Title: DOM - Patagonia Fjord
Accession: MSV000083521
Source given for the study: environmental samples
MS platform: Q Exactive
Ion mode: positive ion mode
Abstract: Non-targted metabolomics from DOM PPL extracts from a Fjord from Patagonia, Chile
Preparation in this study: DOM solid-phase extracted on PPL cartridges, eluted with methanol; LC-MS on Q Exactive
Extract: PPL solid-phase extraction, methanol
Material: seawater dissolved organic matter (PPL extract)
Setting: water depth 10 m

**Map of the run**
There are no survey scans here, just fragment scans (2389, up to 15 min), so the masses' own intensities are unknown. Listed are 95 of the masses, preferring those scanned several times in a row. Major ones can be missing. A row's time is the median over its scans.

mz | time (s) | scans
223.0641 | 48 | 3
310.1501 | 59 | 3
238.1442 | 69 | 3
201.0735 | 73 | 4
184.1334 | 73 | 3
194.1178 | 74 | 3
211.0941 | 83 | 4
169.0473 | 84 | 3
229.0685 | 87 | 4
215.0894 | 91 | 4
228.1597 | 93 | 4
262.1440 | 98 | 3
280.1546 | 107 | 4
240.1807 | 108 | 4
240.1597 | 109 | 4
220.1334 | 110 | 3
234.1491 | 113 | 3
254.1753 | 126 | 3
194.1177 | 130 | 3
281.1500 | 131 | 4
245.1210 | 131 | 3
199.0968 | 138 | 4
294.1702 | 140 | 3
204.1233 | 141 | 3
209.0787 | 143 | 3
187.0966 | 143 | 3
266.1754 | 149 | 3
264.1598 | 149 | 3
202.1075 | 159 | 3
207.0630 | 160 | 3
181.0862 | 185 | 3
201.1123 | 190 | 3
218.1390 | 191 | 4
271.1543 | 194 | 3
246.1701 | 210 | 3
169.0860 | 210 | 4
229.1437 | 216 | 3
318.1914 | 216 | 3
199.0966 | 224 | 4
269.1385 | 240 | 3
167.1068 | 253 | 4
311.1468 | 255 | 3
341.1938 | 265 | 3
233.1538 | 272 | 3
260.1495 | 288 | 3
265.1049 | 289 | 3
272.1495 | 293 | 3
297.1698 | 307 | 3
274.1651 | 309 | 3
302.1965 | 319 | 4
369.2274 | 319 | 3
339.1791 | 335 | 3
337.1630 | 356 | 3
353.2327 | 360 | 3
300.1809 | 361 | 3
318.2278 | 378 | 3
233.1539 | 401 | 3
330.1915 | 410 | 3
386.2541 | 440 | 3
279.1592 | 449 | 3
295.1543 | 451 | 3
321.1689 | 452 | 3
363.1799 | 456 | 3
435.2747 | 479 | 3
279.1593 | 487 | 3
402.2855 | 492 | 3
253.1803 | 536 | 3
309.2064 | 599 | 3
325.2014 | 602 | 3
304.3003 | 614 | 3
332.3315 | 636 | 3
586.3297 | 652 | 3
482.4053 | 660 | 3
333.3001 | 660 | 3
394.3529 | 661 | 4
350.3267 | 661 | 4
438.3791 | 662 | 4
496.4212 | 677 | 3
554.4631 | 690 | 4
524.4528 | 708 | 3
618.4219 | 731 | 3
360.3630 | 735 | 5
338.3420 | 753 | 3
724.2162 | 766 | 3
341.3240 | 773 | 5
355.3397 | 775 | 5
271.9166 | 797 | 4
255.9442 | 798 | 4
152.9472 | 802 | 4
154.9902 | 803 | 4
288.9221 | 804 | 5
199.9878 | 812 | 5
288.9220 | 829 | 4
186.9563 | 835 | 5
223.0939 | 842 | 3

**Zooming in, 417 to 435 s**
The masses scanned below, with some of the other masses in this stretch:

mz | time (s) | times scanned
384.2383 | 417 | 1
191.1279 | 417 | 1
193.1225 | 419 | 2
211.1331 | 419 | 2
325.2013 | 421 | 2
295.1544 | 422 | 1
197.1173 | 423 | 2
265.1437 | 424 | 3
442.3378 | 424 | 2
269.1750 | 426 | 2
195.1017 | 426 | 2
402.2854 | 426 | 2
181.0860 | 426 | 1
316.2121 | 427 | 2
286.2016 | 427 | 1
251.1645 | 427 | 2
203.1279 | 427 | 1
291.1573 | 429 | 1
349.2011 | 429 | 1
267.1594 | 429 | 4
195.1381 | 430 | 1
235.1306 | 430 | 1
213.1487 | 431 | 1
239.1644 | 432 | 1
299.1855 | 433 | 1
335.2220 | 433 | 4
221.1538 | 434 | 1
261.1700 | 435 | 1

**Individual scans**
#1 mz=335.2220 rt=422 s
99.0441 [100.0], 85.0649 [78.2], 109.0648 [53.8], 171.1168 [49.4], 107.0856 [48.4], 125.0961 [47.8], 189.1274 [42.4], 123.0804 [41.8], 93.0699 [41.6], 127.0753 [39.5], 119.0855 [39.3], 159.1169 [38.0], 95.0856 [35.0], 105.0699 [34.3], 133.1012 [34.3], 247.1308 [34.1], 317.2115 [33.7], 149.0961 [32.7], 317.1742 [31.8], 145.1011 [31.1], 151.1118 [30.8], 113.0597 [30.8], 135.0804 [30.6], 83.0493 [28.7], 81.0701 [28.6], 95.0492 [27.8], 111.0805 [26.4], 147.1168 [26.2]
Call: Ion formula C20H31O4+; adduct and structure open. Estimated probability 1.00.
Annotated peaks:
81.0701 C6H9+
83.0493 C5H7O+
85.0649 C5H9O+
93.0699 C7H9+
95.0492 C6H7O+
95.0856 C7H11+
99.0441 C5H7O2+
105.0699 C8H9+
107.0856 C8H11+
109.0648 C7H9O+
111.0805 C7H11O+
113.0597 C6H9O2+
119.0855 C9H11+
127.0753 C7H11O2+
145.1011 C11H13+
147.1168 C11H15+
151.1118 C10H15O+
159.1169 C12H15+
171.1168 C13H15+
189.1274 C13H17O+
317.2115 C20H29O3+ (H2O lost)

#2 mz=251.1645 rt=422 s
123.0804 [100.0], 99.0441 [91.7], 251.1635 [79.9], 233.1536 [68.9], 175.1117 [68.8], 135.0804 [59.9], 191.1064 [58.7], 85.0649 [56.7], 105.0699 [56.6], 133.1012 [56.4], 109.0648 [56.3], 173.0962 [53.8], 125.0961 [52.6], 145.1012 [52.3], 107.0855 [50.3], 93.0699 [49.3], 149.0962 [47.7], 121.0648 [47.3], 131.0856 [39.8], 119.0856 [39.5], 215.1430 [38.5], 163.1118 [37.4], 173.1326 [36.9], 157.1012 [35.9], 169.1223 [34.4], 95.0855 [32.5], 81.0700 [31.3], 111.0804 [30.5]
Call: Ion formula C15H23O3+; adduct and structure open. Estimated probability 1.00.
Annotated peaks:
81.0700 C6H9+
85.0649 C5H9O+
93.0699 C7H9+
95.0855 C7H11+
99.0441 C5H7O2+
105.0699 C8H9+
107.0855 C8H11+
109.0648 C7H9O+
111.0804 C7H11O+
119.0856 C9H11+
121.0648 C8H9O+
131.0856 C10H11+
145.1012 C11H13+
157.1012 C12H13+
163.1118 C11H15O+ (C4H8O2 lost)
169.1223 C10H17O2+ (C5H6O lost)
173.0962 C12H13O+
173.1326 C13H17+ (C2H6O3 lost)
175.1117 C12H15O+ (C3H8O2 lost)
191.1064 C12H15O2+ (C3H8O lost)
215.1430 C15H19O+ (2 H2O lost)
233.1536 C15H21O2+ (H2O lost)
251.1635 precursor

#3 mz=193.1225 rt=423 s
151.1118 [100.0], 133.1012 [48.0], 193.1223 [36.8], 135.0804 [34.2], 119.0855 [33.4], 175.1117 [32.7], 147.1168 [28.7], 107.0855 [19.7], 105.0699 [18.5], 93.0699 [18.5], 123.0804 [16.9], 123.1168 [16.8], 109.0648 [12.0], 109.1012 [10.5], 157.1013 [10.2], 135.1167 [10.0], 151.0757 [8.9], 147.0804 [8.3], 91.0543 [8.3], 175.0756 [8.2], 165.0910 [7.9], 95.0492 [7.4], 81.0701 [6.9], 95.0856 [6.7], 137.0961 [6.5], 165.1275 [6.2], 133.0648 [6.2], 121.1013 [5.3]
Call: Ion formula C12H17O2+; adduct and structure open. Estimated probability 1.00.
Annotated peaks:
81.0701 C6H9+
91.0543 C7H7+
93.0699 C7H9+
95.0492 C6H7O+ (C6H10O lost)
95.0856 C7H11+ (C5H6O2 lost)
105.0699 C8H9+ (C4H8O2 lost)
107.0855 C8H11+ (C4H6O2 lost)
109.0648 C7H9O+ (C5H8O lost)
109.1012 C8H13+ (C4H4O2 lost)
119.0855 C9H11+ (C3H6O2 lost)
123.1168 C9H15+ (C3H2O2 lost)
133.0648 C9H9O+ (C3H8O lost)
135.1167 C10H15+ (C2H2O2 lost)
137.0961 C9H13O+ (C3H4O lost)
147.0804 C10H11O+ (C2H6O lost)
147.1168 C11H15+ (CH2O2 lost)
151.0757 C9H11O2+ (C3H6 lost)
151.1118 C10H15O+ (C2H2O lost)
157.1013 C12H13+ (2 H2O lost)
165.0910 C10H13O2+ (C2H4 lost)
165.1275 C11H17O+ (CO lost)
175.1117 C12H15O+ (H2O lost)
193.1223 precursor

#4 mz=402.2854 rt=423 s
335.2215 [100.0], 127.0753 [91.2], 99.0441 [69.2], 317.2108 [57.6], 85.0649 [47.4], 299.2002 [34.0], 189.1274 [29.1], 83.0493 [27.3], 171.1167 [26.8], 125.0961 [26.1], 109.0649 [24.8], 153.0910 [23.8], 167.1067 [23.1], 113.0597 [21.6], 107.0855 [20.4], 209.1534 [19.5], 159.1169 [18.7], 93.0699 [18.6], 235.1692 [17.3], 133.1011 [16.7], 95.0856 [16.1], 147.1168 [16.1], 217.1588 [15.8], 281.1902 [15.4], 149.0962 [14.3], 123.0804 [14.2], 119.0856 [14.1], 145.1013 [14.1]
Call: C21H40NO6+; most likely C21H36O6 as [M+NH4]+. No structure assigned. Estimated probability 0.95.
Annotated peaks:
83.0493 C5H7O+
85.0649 C5H9O+
93.0699 C7H9+
95.0856 C7H11+
99.0441 C5H7O2+
107.0855 C8H11+
109.0649 C7H9O+
113.0597 C6H9O2+
119.0856 C9H11+
127.0753 C7H11O2+
145.1013 C11H13+
147.1168 C11H15+
153.0910 C9H13O2+
159.1169 C12H15+
167.1067 C10H15O2+
171.1167 C13H15+
189.1274 C13H17O+
209.1534 C13H21O2+
217.1588 C15H21O+
299.2002 C20H27O2+
317.2108 C20H29O3+
335.2215 C20H31O4+

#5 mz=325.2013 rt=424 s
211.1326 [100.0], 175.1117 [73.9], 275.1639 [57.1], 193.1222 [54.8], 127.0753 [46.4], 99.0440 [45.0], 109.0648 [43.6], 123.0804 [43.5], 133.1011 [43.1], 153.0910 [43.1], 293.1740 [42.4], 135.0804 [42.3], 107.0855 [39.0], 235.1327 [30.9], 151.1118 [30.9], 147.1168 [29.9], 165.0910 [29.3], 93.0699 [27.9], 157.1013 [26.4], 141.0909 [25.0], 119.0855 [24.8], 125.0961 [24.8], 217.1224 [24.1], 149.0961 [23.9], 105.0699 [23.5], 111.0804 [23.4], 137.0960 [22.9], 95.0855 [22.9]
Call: Best ion formula, uncertain: C18H29O5+. Estimated probability 0.82.
Annotated peaks:
93.0699 C7H9+
95.0855 C7H11+
99.0440 C5H7O2+
105.0699 C8H9+
107.0855 C8H11+
109.0648 C7H9O+
111.0804 C7H11O+
119.0855 C9H11+
127.0753 C7H11O2+
137.0960 C9H13O+
141.0909 C8H13O2+
147.1168 C11H15+
151.1118 C10H15O+
153.0910 C9H13O2+
157.1013 C12H13+
165.0910 C10H13O2+
175.1117 C12H15O+
193.1222 C12H17O2+
211.1326 C12H19O3+
235.1327 C14H19O3+ (C4H10O2 lost)
275.1639 C17H23O3+
293.1740 C17H25O4+ (CH4O lost)

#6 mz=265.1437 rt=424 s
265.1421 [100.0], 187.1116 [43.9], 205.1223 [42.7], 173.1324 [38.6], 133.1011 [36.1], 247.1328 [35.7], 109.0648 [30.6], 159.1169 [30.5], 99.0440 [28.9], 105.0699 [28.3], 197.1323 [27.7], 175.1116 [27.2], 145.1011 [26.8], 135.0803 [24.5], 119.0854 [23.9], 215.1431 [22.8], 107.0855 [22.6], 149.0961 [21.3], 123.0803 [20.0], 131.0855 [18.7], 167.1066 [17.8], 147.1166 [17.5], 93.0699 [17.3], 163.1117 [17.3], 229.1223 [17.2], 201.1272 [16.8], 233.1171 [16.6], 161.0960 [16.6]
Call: Ion formula C15H21O4+; adduct and structure open. Estimated probability 1.00.
Annotated peaks:
93.0699 C7H9+
99.0440 C5H7O2+
105.0699 C8H9+
107.0855 C8H11+
109.0648 C7H9O+
119.0854 C9H11+
131.0855 C10H11+
145.1011 C11H13+
147.1166 C11H15+
159.1169 C12H15+
161.0960 C11H13O+
163.1117 C11H15O+
167.1066 C10H15O2+ (C5H6O2 lost)
173.1324 C13H17+ (C2H4O4 lost)
175.1116 C12H15O+ (C3H6O3 lost)
187.1116 C13H15O+ (C2H6O3 lost)
201.1272 C14H17O+ (CH2O2 + H2O lost)
205.1223 C13H17O2+ (C2H4O2 lost)
229.1223 C15H17O2+ (2 H2O lost)
233.1171 C14H17O3+ (CH4O lost)
247.1328 C15H19O3+ (H2O lost)
265.1421 precursor

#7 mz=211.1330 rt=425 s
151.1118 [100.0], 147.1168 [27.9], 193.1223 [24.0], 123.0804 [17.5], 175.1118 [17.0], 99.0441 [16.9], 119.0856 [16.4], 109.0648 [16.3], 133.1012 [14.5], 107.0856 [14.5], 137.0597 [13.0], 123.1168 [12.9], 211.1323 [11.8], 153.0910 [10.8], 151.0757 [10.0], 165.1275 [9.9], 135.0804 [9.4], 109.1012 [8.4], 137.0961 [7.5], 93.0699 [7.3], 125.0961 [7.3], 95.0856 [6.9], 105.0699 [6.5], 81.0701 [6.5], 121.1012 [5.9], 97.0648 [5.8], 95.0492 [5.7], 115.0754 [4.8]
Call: Ion formula C12H19O3+; adduct and structure open. Estimated probability 1.00.
Annotated peaks:
81.0701 C6H9+
93.0699 C7H9+
95.0492 C6H7O+
95.0856 C7H11+
97.0648 C6H9O+
99.0441 C5H7O2+
105.0699 C8H9+
107.0856 C8H11+
109.0648 C7H9O+
109.1012 C8H13+
115.0754 C6H11O2+ (C6H8O lost)
119.0856 C9H11+ (C3H8O3 lost)
123.1168 C9H15+ (C3H4O3 lost)
137.0597 C8H9O2+ (C4H10O lost)
137.0961 C9H13O+ (C3H6O2 lost)
147.1168 C11H15+ (CH2O2 + H2O lost)
151.0757 C9H11O2+ (C3H8O lost)
151.1118 C10H15O+ (C2H4O2 lost)
153.0910 C9H13O2+ (C3H6O lost)
165.1275 C11H17O+ (CH2O2 lost)
175.1118 C12H15O+ (2 H2O lost)
193.1223 C12H17O2+ (H2O lost)
211.1323 precursor

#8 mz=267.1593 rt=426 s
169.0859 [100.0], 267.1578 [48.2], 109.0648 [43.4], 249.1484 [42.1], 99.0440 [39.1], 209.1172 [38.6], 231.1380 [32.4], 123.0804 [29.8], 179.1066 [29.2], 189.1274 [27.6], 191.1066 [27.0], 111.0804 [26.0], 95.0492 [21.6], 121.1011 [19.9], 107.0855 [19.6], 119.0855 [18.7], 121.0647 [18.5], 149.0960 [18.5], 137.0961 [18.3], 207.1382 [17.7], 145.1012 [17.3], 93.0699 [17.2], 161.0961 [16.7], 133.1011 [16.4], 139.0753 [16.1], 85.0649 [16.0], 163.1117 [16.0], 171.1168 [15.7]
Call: Ion formula C15H23O4+; adduct and structure open. Estimated probability 1.00.
Annotated peaks:
85.0649 C5H9O+
93.0699 C7H9+
95.0492 C6H7O+
99.0440 C5H7O2+
107.0855 C8H11+
109.0648 C7H9O+
111.0804 C7H11O+
119.0855 C9H11+
121.0647 C8H9O+
137.0961 C9H13O+
139.0753 C8H11O2+
145.1012 C11H13+
161.0961 C11H13O+
163.1117 C11H15O+
169.0859 C9H13O3+ (C6H10O lost)
171.1168 C13H15+
179.1066 C11H15O2+ (C4H8O2 lost)
189.1274 C13H17O+ (C2H6O3 lost)
191.1066 C12H15O2+ (C3H8O2 lost)
207.1382 C13H19O2+ (C2H4O2 lost)
209.1172 C12H17O3+ (C3H6O lost)
231.1380 C15H19O2+ (2 H2O lost)
249.1484 C15H21O3+ (H2O lost)
267.1578 precursor

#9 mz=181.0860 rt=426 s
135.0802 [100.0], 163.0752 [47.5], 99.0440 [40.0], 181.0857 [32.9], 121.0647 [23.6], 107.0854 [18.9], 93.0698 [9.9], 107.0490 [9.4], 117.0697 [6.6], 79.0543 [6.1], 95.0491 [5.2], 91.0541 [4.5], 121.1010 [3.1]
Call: Ion formula C10H13O3+; adduct and structure open. Estimated probability 1.00.
Annotated peaks:
79.0543 C6H7+
91.0541 C7H7+ (C3H6O3 lost)
93.0698 C7H9+ (C3H4O3 lost)
95.0491 C6H7O+ (C4H6O2 lost)
99.0440 C5H7O2+ (C5H6O lost)
107.0490 C7H7O+ (C3H6O2 lost)
107.0854 C8H11+ (C2H2O3 lost)
117.0697 C9H9+ (CH2O2 + H2O lost)
121.0647 C8H9O+ (C2H4O2 lost)
163.0752 C10H11O2+ (H2O lost)
181.0857 precursor

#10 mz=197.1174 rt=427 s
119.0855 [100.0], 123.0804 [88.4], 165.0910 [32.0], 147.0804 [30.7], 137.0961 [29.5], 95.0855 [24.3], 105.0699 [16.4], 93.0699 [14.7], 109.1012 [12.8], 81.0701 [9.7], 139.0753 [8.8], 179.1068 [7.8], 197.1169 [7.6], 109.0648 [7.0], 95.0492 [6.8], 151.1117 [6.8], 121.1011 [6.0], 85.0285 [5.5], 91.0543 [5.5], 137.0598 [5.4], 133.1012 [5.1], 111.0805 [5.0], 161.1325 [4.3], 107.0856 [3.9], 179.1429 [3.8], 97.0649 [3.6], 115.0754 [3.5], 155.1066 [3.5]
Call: Ion formula C11H17O3+; adduct and structure open. Estimated probability 1.00.
Annotated peaks:
81.0701 C6H9+
85.0285 C4H5O2+
91.0543 C7H7+
93.0699 C7H9+
95.0492 C6H7O+
95.0855 C7H11+
105.0699 C8H9+ (C3H8O3 lost)
109.0648 C7H9O+ (C4H8O2 lost)
109.1012 C8H13+ (C3H4O3 lost)
111.0805 C7H11O+ (C4H6O2 lost)
119.0855 C9H11+ (C2H6O3 lost)
137.0598 C8H9O2+ (C3H8O lost)
137.0961 C9H13O+ (C2H4O2 lost)
139.0753 C8H11O2+ (C3H6O lost)
147.0804 C10H11O+
151.1117 C10H15O+ (CH2O2 lost)
165.0910 C10H13O2+ (CH4O lost)
179.1068 C11H15O2+ (H2O lost)
197.1169 precursor

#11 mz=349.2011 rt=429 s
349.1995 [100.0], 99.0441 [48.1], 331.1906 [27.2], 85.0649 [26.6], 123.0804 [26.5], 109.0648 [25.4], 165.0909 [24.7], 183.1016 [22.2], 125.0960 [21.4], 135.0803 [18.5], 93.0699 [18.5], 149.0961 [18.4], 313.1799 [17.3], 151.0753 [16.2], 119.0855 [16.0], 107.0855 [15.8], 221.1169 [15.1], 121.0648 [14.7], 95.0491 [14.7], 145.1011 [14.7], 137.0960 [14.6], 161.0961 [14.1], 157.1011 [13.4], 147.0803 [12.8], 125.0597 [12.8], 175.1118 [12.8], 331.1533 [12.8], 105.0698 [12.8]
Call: Ion formula C20H29O5+; adduct and structure open. Estimated probability 0.99.
Annotated peaks:
85.0649 C5H9O+
93.0699 C7H9+
95.0491 C6H7O+
99.0441 C5H7O2+
105.0698 C8H9+
107.0855 C8H11+
109.0648 C7H9O+
119.0855 C9H11+
121.0648 C8H9O+
125.0597 C7H9O2+
137.0960 C9H13O+
145.1011 C11H13+
147.0803 C10H11O+
151.0753 C9H11O2+
157.1011 C12H13+
161.0961 C11H13O+
165.0909 C10H13O2+
175.1118 C12H15O+
183.1016 C10H15O3+
221.1169 C13H17O3+
313.1799 C20H25O3+ (2 H2O lost)
331.1906 C20H27O4+ (H2O lost)
349.1995 precursor

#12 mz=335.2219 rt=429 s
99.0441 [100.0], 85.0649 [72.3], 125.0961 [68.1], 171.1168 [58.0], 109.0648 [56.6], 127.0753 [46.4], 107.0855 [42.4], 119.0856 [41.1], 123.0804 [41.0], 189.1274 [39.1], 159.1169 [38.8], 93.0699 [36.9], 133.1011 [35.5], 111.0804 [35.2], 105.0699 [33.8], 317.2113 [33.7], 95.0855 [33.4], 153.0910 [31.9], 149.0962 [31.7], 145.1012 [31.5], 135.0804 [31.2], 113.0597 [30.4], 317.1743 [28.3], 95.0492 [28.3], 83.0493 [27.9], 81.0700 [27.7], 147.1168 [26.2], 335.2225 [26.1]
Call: Ion formula C20H31O4+; adduct and structure open. Estimated probability 1.00.
Annotated peaks:
81.0700 C6H9+
83.0493 C5H7O+
85.0649 C5H9O+
93.0699 C7H9+
95.0492 C6H7O+
95.0855 C7H11+
99.0441 C5H7O2+
105.0699 C8H9+
107.0855 C8H11+
109.0648 C7H9O+
111.0804 C7H11O+
113.0597 C6H9O2+
119.0856 C9H11+
127.0753 C7H11O2+
145.1012 C11H13+
147.1168 C11H15+
153.0910 C9H13O2+
159.1169 C12H15+
171.1168 C13H15+
189.1274 C13H17O+
317.2113 C20H29O3+ (H2O lost)
335.2225 precursor

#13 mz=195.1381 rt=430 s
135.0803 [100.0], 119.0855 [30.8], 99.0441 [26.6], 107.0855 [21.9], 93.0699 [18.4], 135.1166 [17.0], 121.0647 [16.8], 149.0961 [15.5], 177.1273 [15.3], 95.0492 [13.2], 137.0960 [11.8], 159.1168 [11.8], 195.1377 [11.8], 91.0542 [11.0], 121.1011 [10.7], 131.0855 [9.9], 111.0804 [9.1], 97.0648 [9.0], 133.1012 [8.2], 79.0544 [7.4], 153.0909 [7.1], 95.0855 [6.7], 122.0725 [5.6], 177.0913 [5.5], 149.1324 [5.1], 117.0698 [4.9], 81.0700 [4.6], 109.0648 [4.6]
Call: Ion formula C12H19O2+; adduct and structure open. Estimated probability 1.00.
Annotated peaks:
79.0544 C6H7+
81.0700 C6H9+
91.0542 C7H7+
93.0699 C7H9+
95.0492 C6H7O+
95.0855 C7H11+
97.0648 C6H9O+ (C6H10O lost)
99.0441 C5H7O2+ (C7H12 lost)
107.0855 C8H11+ (C4H8O2 lost)
109.0648 C7H9O+ (C5H10O lost)
111.0804 C7H11O+ (C5H8O lost)
117.0698 C9H9+
119.0855 C9H11+ (C3H8O2 lost)
121.0647 C8H9O+ (C4H10O lost)
131.0855 C10H11+
135.1166 C10H15+ (C2H4O2 lost)
137.0960 C9H13O+ (C3H6O lost)
149.1324 C11H17+ (CH2O2 lost)
153.0909 C9H13O2+ (C3H6 lost)
159.1168 C12H15+ (2 H2O lost)
177.1273 C12H17O+ (H2O lost)
195.1377 precursor

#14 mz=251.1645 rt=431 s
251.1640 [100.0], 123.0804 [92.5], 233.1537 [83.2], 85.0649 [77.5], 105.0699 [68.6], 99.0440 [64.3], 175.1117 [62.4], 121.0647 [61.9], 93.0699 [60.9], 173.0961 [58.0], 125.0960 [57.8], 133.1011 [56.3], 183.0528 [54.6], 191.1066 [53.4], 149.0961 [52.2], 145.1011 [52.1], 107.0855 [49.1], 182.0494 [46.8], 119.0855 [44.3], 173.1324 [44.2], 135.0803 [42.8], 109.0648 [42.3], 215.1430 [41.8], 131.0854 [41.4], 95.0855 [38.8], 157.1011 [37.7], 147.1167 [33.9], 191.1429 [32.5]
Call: Ion formula C15H23O3+; adduct and structure open. Estimated probability 1.00.
Annotated peaks:
85.0649 C5H9O+
93.0699 C7H9+
95.0855 C7H11+
99.0440 C5H7O2+
105.0699 C8H9+
107.0855 C8H11+
109.0648 C7H9O+
119.0855 C9H11+
121.0647 C8H9O+
131.0854 C10H11+
145.1011 C11H13+
147.1167 C11H15+
157.1011 C12H13+
173.0961 C12H13O+
173.1324 C13H17+ (C2H6O3 lost)
175.1117 C12H15O+ (C3H8O2 lost)
191.1066 C12H15O2+ (C3H8O lost)
191.1429 C13H19O+ (C2H4O2 lost)
215.1430 C15H19O+ (2 H2O lost)
233.1537 C15H21O2+ (H2O lost)
251.1640 precursor

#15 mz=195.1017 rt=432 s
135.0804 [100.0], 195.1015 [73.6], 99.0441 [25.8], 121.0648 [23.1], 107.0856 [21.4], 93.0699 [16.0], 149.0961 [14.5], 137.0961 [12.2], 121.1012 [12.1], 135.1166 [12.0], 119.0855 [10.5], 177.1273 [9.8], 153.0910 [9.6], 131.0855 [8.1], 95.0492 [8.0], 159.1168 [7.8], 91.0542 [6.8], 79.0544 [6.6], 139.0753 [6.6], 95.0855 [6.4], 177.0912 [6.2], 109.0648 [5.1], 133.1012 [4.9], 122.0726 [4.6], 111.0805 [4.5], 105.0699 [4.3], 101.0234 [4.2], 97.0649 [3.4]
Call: Ion formula C11H15O3+; adduct and structure open. Estimated probability 0.99.
Annotated peaks:
79.0544 C6H7+
91.0542 C7H7+
93.0699 C7H9+
95.0492 C6H7O+
95.0855 C7H11+
99.0441 C5H7O2+ (C6H8O lost)
101.0234 C4H5O3+ (C7H10 lost)
105.0699 C8H9+ (C3H6O3 lost)
107.0856 C8H11+ (C3H4O3 lost)
109.0648 C7H9O+ (C4H6O2 lost)
111.0805 C7H11O+ (C4H4O2 lost)
119.0855 C9H11+ (C2H4O3 lost)
121.0648 C8H9O+ (C3H6O2 lost)
131.0855 C10H11+ (CH2O2 + H2O lost)
137.0961 C9H13O+ (C2H2O2 lost)
139.0753 C8H11O2+ (C3H4O lost)
153.0910 C9H13O2+ (C2H2O lost)
177.0912 C11H13O2+ (H2O lost)
195.1015 precursor

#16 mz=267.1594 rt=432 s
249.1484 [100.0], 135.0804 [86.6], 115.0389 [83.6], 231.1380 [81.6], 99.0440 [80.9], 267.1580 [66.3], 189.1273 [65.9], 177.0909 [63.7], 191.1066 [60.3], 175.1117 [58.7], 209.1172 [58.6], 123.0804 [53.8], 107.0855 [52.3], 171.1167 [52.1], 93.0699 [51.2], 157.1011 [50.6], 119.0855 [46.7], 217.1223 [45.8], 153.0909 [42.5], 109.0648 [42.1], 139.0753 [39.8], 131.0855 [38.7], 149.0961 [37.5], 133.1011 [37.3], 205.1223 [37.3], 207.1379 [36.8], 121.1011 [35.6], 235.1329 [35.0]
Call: Ion formula C15H23O4+; adduct and structure open. Estimated probability 1.00.
Annotated peaks:
93.0699 C7H9+
99.0440 C5H7O2+
107.0855 C8H11+
109.0648 C7H9O+
115.0389 C5H7O3+
119.0855 C9H11+
131.0855 C10H11+
139.0753 C8H11O2+
153.0909 C9H13O2+
157.1011 C12H13+
171.1167 C13H15+
175.1117 C12H15O+ (C3H8O3 lost)
177.0909 C11H13O2+ (C4H10O2 lost)
189.1273 C13H17O+ (C2H6O3 lost)
191.1066 C12H15O2+ (C3H8O2 lost)
205.1223 C13H17O2+ (C2H6O2 lost)
207.1379 C13H19O2+ (C2H4O2 lost)
209.1172 C12H17O3+ (C3H6O lost)
217.1223 C14H17O2+
231.1380 C15H19O2+ (2 H2O lost)
235.1329 C14H19O3+ (CH4O lost)
249.1484 C15H21O3+ (H2O lost)
267.1580 precursor

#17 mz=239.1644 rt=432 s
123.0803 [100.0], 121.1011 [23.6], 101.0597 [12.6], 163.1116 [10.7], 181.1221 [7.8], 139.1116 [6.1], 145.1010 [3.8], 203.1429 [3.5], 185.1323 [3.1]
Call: Ion formula C14H23O3+; adduct and structure open. Estimated probability 0.97.
Annotated peaks:
101.0597 C5H9O2+
139.1116 C9H15O+
163.1116 C11H15O+ (C3H8O2 lost)
181.1221 C11H17O2+ (C3H6O lost)

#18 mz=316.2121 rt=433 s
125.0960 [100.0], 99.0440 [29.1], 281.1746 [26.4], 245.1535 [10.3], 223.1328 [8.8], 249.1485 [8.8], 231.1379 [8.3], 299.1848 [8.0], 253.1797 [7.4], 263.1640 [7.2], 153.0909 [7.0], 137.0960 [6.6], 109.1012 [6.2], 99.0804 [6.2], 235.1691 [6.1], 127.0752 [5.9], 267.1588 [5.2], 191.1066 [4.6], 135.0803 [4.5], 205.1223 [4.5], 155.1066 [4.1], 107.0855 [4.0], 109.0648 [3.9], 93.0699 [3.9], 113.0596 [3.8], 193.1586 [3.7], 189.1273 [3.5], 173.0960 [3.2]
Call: Ion formula C16H30NO5+; adduct and structure open. Estimated probability 1.00.
Annotated peaks:
99.0440 C5H7O2+
99.0804 C6H11O+
109.1012 C8H13+
127.0752 C7H11O2+
137.0960 C9H13O+
153.0909 C9H13O2+
155.1066 C9H15O2+
205.1223 C13H17O2+
223.1328 C13H19O3+
231.1379 C15H19O2+
235.1691 C15H23O2+
245.1535 C16H21O2+
249.1485 C15H21O3+
253.1797 C15H25O3+ (CH5NO2 lost)
263.1640 C16H23O3+ (2 H2O + NH3 lost)
267.1588 C15H23O4+
281.1746 C16H25O4+ (H2O + NH3 lost)
299.1848 C16H27O5+ (NH3 lost)

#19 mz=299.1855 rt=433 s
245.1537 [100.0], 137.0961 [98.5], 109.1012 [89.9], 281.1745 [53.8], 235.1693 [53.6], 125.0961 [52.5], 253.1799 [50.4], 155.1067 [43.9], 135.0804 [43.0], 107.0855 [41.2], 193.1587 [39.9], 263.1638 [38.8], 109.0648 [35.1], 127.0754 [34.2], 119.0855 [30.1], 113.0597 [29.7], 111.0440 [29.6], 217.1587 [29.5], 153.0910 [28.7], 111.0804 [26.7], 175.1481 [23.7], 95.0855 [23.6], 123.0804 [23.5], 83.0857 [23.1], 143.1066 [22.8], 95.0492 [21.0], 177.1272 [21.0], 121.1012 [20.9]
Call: Ion formula C16H27O5+; adduct and structure open. Estimated probability 0.99.
Annotated peaks:
83.0857 C6H11+
95.0492 C6H7O+
95.0855 C7H11+
107.0855 C8H11+
109.0648 C7H9O+
109.1012 C8H13+
111.0440 C6H7O2+
111.0804 C7H11O+
113.0597 C6H9O2+
119.0855 C9H11+
127.0754 C7H11O2+
137.0961 C9H13O+
143.1066 C8H15O2+
153.0910 C9H13O2+
155.1067 C9H15O2+
175.1481 C13H19+
177.1272 C12H17O+
193.1587 C13H21O+
217.1587 C15H21O+
235.1693 C15H23O2+ (CH2O2 + H2O lost)
245.1537 C16H21O2+ (3 H2O lost)
253.1799 C15H25O3+ (CH2O2 lost)
263.1638 C16H23O3+ (2 H2O lost)
281.1745 C16H25O4+ (H2O lost)

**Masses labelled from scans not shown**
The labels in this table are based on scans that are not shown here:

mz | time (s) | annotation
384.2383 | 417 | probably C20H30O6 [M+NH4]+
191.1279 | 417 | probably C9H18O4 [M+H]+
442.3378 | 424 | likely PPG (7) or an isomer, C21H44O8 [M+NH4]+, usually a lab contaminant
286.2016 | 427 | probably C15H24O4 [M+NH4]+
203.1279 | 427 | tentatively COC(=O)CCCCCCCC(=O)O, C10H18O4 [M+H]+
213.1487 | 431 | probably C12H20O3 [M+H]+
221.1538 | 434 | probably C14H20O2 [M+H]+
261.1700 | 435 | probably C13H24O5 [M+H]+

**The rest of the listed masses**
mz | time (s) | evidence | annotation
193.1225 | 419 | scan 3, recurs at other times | C12H17O2+ (perhaps background, or a peak's tail)
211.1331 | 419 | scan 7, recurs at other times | C12H19O3+ (perhaps background, or a peak's tail)
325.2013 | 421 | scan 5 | tentatively C18H29O5+
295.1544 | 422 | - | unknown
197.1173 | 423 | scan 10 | C11H17O3+
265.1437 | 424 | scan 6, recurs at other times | C15H21O4+ (perhaps background, or a peak's tail)
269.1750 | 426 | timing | probably [M+H]+ of the molecule that gives 286.2016 (C15H24O4)
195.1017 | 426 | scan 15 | C11H15O3+
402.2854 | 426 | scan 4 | probably C21H36O6 [M+NH4]+
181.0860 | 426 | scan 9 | C10H13O3+
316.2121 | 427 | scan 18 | C16H30NO5+
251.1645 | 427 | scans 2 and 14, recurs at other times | C15H23O3+ (perhaps background, or a peak's tail)
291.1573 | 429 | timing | probably [M+Na]+ of the molecule that gives 286.2016 (C15H24O4)
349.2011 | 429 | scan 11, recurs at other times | C20H29O5+ (perhaps background, or a peak's tail)
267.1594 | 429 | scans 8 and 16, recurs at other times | C15H23O4+ (perhaps background, or a peak's tail)
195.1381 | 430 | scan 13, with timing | probably [M+H-H2O]+ of the molecule that gives 213.1487 (C12H20O3)
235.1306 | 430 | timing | probably [M+Na]+ of the molecule that gives 213.1487 (C12H20O3)
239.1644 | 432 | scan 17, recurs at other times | C14H23O3+ (perhaps background, or a peak's tail)
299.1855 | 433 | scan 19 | C16H27O5+
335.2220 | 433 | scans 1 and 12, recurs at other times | C20H31O4+ (perhaps background, or a peak's tail)

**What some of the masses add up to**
- At 427 s, 3 masses probably come from one molecule, C15H24O4: 286.2016 [M+NH4]+, 269.1750 [M+H]+ and 291.1573 [M+Na]+.
- At 431 s, 3 masses probably come from one molecule, C12H20O3: 213.1487 [M+H]+, 235.1306 [M+Na]+ and 195.1381 [M+H-H2O]+.